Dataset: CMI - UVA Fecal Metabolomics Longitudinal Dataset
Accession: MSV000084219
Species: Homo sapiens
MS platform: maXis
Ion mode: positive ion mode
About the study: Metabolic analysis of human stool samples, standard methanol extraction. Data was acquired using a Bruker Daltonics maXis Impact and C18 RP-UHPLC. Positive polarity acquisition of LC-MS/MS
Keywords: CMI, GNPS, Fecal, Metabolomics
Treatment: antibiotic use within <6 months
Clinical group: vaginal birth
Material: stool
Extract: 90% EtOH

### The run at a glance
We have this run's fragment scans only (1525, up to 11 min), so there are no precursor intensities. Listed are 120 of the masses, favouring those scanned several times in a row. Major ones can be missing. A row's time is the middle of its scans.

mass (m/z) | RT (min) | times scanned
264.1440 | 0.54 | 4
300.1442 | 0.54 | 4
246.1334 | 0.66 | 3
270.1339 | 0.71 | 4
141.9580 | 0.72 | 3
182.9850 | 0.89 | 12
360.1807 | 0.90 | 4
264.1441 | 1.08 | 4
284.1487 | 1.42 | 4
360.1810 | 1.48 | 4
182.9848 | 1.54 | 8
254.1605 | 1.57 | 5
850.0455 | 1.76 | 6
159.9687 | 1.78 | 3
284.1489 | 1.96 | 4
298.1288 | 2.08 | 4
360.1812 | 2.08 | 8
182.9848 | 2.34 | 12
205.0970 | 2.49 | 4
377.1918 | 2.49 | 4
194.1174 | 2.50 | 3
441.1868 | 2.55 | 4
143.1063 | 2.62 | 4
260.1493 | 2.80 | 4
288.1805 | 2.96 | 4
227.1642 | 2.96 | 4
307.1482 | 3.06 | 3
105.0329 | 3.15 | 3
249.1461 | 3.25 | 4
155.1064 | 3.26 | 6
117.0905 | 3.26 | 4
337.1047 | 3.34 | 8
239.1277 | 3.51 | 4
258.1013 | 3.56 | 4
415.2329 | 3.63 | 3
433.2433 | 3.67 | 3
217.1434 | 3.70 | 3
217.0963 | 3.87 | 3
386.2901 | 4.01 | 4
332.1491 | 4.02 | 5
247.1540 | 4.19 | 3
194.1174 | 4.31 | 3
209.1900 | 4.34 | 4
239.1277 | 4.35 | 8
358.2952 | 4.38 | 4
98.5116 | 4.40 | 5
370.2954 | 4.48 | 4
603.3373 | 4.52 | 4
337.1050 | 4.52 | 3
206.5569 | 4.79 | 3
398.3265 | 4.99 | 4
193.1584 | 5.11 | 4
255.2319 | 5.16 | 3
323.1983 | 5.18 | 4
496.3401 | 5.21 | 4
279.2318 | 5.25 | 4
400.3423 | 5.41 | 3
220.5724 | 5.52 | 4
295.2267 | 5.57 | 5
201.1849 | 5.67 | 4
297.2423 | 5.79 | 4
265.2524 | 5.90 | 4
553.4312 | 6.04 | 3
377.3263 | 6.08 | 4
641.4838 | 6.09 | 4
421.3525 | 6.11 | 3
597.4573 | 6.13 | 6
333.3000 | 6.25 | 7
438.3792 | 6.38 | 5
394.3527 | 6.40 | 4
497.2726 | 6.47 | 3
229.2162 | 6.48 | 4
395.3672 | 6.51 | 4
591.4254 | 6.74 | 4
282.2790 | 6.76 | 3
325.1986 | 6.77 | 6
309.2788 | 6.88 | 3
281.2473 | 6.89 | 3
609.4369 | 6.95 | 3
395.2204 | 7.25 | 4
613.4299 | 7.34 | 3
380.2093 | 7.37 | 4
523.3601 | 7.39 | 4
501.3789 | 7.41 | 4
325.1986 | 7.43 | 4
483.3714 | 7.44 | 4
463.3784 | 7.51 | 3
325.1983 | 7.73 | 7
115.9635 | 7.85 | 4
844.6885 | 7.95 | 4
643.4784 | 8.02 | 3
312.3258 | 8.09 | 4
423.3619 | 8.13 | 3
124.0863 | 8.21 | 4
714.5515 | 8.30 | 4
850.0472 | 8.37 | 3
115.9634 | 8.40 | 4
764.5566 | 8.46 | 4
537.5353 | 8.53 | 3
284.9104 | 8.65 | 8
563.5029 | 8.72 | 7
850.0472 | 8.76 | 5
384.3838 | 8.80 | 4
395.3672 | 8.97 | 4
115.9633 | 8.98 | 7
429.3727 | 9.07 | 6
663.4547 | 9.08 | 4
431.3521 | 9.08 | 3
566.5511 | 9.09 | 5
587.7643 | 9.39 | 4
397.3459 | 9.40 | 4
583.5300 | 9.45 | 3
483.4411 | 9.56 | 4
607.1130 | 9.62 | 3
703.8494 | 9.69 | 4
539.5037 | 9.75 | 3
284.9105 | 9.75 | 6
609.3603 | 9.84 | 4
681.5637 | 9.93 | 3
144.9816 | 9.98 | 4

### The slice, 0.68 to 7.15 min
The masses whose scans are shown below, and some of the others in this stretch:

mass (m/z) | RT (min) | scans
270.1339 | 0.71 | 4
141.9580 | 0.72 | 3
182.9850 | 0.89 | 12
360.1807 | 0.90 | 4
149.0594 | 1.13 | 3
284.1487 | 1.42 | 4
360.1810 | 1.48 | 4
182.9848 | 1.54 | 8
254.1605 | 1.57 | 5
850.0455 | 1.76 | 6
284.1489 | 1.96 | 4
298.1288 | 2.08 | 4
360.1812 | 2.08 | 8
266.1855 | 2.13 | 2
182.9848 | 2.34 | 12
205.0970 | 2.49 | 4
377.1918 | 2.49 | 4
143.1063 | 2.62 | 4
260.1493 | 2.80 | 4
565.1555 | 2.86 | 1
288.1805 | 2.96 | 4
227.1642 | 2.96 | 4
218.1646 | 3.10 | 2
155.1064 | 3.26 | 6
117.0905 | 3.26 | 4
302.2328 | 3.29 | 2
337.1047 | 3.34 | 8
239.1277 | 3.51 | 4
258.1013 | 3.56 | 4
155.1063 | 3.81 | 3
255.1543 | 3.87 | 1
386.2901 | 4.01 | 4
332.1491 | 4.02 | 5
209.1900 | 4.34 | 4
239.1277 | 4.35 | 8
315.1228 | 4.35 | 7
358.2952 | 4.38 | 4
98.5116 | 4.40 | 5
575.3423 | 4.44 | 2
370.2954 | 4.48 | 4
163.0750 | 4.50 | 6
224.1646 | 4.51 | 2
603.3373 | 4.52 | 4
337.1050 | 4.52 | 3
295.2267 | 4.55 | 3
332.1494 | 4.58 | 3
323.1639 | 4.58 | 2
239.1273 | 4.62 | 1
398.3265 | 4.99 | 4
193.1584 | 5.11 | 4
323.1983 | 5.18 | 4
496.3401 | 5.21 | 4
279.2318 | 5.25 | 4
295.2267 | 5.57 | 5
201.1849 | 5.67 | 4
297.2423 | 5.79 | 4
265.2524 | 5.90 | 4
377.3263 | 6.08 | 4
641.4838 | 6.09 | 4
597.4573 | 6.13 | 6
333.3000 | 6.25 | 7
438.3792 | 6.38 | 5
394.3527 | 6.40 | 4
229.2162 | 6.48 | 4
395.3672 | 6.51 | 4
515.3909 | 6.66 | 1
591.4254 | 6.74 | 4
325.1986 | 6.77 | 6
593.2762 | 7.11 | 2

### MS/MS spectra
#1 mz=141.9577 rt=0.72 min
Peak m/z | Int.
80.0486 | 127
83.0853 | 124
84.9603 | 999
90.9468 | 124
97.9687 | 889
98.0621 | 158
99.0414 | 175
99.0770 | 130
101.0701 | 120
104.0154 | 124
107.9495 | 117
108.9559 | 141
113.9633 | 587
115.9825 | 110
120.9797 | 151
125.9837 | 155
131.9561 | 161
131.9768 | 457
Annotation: Reads as inorganic or metal-containing ion.

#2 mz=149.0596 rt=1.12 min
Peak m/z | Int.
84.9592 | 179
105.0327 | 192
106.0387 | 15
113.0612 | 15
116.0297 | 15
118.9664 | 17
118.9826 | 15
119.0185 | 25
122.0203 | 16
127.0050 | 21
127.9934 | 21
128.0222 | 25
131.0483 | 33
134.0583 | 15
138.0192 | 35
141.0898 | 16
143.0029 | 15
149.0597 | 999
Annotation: C9H9O2+; most likely C9H8O2 as [M+H]+. No structure assigned.

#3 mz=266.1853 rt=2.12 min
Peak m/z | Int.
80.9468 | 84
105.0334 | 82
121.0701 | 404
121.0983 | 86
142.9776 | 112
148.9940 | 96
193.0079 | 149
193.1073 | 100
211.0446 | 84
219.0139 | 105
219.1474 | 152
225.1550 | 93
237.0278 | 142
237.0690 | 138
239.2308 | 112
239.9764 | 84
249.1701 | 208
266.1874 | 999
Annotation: Unknown.

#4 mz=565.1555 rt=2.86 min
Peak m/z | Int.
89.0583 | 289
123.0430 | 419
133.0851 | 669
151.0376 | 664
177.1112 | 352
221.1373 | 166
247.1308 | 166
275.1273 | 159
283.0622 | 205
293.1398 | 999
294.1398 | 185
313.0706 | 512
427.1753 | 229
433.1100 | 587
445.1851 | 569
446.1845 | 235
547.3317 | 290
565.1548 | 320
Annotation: Best ion formula, uncertain: C26H29O14+.
Peak formulas, by exact mass: m/z 565.1548 precursor | m/z 433.1100 C21H21O10+ | m/z 313.0706 C17H13O6+ | m/z 294.1398 C23H18+• | m/z 275.1273 C16H19O4+ | m/z 221.1373 C10H21O5+ | m/z 177.1112 C8H17O4+ | m/z 151.0376 C8H7O3+ | m/z 133.0851 C6H13O3+ | m/z 123.0430 C7H7O2+

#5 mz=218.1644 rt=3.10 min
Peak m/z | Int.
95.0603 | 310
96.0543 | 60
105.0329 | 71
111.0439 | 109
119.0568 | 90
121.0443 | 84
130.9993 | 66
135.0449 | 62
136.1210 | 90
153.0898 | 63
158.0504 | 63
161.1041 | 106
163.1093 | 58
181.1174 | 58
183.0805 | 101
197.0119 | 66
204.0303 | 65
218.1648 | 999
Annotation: Low-mass fragments fit 95.0603 C5H7N2+.

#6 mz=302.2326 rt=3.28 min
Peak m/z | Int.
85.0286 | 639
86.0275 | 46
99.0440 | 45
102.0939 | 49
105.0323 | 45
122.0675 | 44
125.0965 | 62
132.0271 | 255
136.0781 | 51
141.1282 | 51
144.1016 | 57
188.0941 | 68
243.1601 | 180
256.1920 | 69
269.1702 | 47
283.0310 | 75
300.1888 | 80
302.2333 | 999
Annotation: Ion formula C16H32NO4+; adduct and structure open.

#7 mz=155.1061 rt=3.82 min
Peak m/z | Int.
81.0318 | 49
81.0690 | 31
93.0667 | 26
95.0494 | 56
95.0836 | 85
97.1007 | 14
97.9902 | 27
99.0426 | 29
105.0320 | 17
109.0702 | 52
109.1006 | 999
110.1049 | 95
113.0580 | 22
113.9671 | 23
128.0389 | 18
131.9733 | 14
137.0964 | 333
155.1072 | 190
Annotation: C9H15O2+; most likely C9H14O2 as [M+H]+. No structure assigned. This scan alone may not settle the call.
Peak formulas, by exact mass: m/z 155.1072 precursor | m/z 137.0964 C9H13O+ | m/z 109.1006 C8H13+ | m/z 95.0494 C6H7O+

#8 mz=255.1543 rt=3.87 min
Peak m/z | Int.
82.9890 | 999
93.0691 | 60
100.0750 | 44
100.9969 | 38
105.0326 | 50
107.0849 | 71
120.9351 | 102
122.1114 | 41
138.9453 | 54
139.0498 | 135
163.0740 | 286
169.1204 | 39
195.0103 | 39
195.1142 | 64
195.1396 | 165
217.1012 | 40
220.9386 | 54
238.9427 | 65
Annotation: Unassigned.

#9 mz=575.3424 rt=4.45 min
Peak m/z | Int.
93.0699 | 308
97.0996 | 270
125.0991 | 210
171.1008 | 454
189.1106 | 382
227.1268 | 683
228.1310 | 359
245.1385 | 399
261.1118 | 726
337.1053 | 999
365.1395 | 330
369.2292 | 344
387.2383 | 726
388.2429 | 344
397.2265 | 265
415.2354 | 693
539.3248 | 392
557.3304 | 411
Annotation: Best ion formula, uncertain: C29H51O11+. This scan alone may not settle the call.

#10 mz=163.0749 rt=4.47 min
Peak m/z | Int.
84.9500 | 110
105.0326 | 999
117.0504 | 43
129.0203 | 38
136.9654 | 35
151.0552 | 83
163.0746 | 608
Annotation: Best ion formula, uncertain: C10H11O2+.
Ranked candidates for C10H10O2 [M+H]+: Allyl benzoate, C=CCOC(=O)c1ccccc1: 0.33 | Benzoylacetone, CC(=O)CC(=O)c1ccccc1: 0.03 | something else: 0.64
Peak formulas, by exact mass: m/z 163.0746 precursor | m/z 105.0326 C7H5O+

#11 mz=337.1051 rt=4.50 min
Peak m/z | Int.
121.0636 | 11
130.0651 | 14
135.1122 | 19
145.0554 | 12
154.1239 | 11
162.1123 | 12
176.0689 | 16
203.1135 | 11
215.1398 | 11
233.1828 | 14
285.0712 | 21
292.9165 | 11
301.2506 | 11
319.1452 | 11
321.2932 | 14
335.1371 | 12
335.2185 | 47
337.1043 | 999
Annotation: Low-mass fragments fit 162.1123 C7H16NO3+, 135.1122 C5H15N2O2+, 130.0651 C9H8N+. Commonly read as 130.0651 (indole methylene), though other structures fit.

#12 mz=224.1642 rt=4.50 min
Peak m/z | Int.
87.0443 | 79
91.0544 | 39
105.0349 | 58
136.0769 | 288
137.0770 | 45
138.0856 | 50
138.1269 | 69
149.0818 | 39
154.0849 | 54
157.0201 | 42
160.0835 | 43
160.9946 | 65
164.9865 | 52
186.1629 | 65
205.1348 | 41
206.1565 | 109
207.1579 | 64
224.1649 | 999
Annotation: Best ion formula, uncertain: C13H22NO2+.

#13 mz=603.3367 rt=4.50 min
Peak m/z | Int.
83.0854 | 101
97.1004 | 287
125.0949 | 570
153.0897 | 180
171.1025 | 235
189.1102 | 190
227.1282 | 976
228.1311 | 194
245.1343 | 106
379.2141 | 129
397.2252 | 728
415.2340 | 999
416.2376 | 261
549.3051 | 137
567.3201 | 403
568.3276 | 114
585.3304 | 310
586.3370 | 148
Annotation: Best ion formula, uncertain: C30H51O12+. Another ion of the same compound would help confirm this.

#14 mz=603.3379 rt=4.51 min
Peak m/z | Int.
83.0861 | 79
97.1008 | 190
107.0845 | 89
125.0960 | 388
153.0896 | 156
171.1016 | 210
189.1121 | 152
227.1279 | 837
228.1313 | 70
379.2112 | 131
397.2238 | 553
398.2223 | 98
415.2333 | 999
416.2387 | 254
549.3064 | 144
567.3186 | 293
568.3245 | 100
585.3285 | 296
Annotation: Ion formula C30H51O12+; adduct and structure open.

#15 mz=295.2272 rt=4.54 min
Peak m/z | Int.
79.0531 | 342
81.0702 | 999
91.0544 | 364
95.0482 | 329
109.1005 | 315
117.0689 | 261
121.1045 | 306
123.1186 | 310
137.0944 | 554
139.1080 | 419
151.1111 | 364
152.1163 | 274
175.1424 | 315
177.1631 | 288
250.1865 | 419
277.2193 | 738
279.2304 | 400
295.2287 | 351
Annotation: Ion formula C18H31O3+; adduct and structure open.

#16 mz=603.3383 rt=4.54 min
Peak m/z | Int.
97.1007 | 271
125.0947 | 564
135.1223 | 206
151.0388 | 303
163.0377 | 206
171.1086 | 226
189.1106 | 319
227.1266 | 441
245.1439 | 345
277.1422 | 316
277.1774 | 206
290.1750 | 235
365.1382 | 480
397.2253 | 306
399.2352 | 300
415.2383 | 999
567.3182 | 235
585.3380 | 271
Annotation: Ion formula C30H51O12+; adduct and structure open. This scan alone may not settle the call.

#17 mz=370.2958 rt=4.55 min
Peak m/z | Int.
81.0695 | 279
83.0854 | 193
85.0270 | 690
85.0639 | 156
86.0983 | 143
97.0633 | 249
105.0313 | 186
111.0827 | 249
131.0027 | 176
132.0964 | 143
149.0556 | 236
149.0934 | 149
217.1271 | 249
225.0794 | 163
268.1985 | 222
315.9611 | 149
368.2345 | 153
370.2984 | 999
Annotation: Low-mass fragments fit 83.0854 C6H11+, 81.0695 C6H9+.

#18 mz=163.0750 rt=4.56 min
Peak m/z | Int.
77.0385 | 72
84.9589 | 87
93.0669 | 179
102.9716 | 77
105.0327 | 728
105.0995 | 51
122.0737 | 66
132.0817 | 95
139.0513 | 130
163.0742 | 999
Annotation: Best ion formula, uncertain: C10H11O2+.
Peak formulas, by exact mass: m/z 163.0742 precursor | m/z 105.0327 C7H5O+ | m/z 77.0385 C6H5+

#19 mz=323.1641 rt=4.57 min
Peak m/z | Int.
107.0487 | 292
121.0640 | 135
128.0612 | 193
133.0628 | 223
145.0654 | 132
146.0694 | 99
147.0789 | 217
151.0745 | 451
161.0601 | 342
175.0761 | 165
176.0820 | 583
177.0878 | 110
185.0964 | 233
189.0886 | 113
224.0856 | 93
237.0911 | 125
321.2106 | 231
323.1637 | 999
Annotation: Best ion formula, uncertain: C21H23O3+.
Ranked candidates for C21H22O3 [M+H]+: Cc1ccc(C2COc3c(ccc4c3C=CC(C)(C)O4)C2)c(O)c1: 0.14 | COc1ccc(C2CCc3ccc4c(c3O2)C=CC(C)(C)O4)cc1: 0.04 | something else: 0.82
Peak formulas, by exact mass: m/z 323.1637 precursor | m/z 237.0911 C16H13O2+ | m/z 185.0964 C13H13O+ | m/z 176.0820 C11H12O2+• | m/z 161.0601 C10H9O2+ | m/z 151.0745 C9H11O2+ | m/z 128.0612 C10H8+• | m/z 121.0640 C8H9O+ | m/z 107.0487 C7H7O+

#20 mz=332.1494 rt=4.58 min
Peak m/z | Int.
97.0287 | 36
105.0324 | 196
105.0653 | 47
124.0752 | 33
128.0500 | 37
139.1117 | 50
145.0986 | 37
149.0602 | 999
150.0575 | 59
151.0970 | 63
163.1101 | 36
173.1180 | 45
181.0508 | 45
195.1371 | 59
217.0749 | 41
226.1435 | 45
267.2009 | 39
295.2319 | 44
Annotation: Best ion formula, uncertain: C18H22NO5+.
Peak formulas, by exact mass: m/z 195.1371 C12H19O2+ | m/z 151.0970 C6H15O4+ | m/z 149.0602 C9H9O2+ | m/z 139.1117 C9H15O+ | m/z 105.0324 C7H5O+

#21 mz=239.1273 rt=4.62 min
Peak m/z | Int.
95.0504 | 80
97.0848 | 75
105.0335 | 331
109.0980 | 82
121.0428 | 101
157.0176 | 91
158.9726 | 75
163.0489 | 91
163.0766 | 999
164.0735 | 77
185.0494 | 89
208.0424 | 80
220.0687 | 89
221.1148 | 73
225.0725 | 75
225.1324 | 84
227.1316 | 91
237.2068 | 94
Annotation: C13H19O4+; most likely C13H18O4 as [M+H]+. No structure assigned.

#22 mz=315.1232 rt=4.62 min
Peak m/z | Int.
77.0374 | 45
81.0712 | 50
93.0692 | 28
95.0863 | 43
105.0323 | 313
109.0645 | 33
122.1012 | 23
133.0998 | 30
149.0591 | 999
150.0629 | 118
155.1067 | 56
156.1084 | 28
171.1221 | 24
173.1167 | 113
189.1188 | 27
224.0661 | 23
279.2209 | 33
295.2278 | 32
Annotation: Tentatively Diethylene glycol dibenzoate, O=C(OCCOCCOC(=O)c1ccccc1)c1ccccc1 (C18H18O5, [M+H]+). This scan alone may not settle the call.
Ranked candidates for C18H18O5 [M+H]+: Diethylene glycol dibenzoate, O=C(OCCOCCOC(=O)c1ccccc1)c1ccccc1: 0.56 | something else: 0.44
Peak formulas, by exact mass: m/z 149.0591 C9H9O2+ | m/z 105.0323 C7H5O+ | m/z 77.0374 C6H5+

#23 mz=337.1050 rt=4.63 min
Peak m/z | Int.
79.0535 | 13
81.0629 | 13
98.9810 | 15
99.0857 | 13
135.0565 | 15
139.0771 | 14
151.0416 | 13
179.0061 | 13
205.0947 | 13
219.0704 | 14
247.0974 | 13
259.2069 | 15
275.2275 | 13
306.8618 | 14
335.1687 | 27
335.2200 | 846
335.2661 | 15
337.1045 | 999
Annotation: Best ion formula, uncertain: C18H18NaO5+. Another ion of the same compound would help confirm this.

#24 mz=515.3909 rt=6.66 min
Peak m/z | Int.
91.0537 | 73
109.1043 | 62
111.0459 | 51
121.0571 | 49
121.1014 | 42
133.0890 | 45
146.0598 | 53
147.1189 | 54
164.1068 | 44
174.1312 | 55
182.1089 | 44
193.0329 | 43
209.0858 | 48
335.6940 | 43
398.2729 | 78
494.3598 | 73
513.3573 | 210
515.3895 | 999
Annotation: Low-mass fragments fit 164.1068 C10H14NO+, 91.0537 C7H7+. Commonly read as 91.0537 (benzyl or tropylium), though other structures fit.

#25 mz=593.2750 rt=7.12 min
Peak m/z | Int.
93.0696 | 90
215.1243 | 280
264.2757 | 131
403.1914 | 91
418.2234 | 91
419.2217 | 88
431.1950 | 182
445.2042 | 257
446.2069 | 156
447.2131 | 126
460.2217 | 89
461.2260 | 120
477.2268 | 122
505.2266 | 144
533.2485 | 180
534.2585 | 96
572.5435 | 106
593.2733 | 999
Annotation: Low-mass fragments fit 93.0696 C7H9+.

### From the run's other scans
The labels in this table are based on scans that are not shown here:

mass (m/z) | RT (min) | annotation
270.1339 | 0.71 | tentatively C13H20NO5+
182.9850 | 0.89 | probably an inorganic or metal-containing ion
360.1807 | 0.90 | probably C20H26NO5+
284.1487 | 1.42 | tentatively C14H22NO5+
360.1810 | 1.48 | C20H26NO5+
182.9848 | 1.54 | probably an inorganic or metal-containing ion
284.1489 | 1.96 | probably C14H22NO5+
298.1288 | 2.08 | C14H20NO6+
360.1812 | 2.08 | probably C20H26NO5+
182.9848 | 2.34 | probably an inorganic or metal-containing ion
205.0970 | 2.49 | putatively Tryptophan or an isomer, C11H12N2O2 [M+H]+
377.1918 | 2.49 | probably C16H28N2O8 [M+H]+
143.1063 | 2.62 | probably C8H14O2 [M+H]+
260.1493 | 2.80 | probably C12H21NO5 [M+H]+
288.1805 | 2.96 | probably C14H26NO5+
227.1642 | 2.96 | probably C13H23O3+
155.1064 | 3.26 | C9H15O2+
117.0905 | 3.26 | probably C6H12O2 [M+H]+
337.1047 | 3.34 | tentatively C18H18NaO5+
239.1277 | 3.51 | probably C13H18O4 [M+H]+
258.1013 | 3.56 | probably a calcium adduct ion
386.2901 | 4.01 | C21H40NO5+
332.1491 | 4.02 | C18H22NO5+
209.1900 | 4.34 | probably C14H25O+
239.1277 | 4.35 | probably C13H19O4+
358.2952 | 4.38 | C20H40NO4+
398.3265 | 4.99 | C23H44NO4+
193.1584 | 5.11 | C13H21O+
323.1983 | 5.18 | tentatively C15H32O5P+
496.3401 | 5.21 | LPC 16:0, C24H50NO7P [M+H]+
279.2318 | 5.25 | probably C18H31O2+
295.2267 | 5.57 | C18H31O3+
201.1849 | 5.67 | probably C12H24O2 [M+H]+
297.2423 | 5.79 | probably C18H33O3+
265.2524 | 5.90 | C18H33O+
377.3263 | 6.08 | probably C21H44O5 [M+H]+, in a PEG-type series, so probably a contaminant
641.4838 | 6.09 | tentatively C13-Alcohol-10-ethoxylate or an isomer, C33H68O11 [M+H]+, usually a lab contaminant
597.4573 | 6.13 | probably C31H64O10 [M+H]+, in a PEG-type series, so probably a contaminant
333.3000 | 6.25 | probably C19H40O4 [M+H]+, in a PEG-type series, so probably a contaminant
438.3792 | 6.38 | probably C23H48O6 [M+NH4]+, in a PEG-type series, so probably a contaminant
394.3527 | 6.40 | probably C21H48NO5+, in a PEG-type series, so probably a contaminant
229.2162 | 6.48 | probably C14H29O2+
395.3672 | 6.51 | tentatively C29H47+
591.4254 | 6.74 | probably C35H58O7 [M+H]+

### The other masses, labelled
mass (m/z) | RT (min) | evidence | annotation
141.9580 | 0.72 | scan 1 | probably an inorganic or metal-containing ion
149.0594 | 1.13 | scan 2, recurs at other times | probably C9H8O2 [M+H]+ (perhaps background, or a peak's tail)
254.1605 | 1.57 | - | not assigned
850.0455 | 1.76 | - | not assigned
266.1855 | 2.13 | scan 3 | not assigned
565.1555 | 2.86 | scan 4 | tentatively C26H29O14+
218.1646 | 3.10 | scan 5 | not assigned
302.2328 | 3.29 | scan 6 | probably C16H32NO4+
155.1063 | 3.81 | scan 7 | probably C9H14O2 [M+H]+
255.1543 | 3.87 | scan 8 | not assigned
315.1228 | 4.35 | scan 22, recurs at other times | tentatively Diethylene glycol dibenzoate, C18H18O5 [M+H]+, usually a lab contaminant (perhaps background, or a peak's tail)
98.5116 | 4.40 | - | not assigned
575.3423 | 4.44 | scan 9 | tentatively C29H51O11+
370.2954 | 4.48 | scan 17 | not assigned
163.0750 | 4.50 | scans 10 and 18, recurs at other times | tentatively C10H11O2+ (perhaps background, or a peak's tail)
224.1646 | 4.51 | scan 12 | tentatively C13H22NO2+
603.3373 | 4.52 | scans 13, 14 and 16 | tentatively C30H51O12+
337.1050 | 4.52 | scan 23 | tentatively C18H18NaO5+
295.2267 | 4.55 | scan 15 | probably C18H31O3+
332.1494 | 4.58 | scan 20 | tentatively C18H22NO5+
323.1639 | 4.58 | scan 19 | tentatively C21H23O3+
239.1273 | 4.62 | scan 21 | probably C13H18O4 [M+H]+
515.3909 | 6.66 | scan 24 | not assigned
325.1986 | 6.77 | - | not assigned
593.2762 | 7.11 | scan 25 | not assigned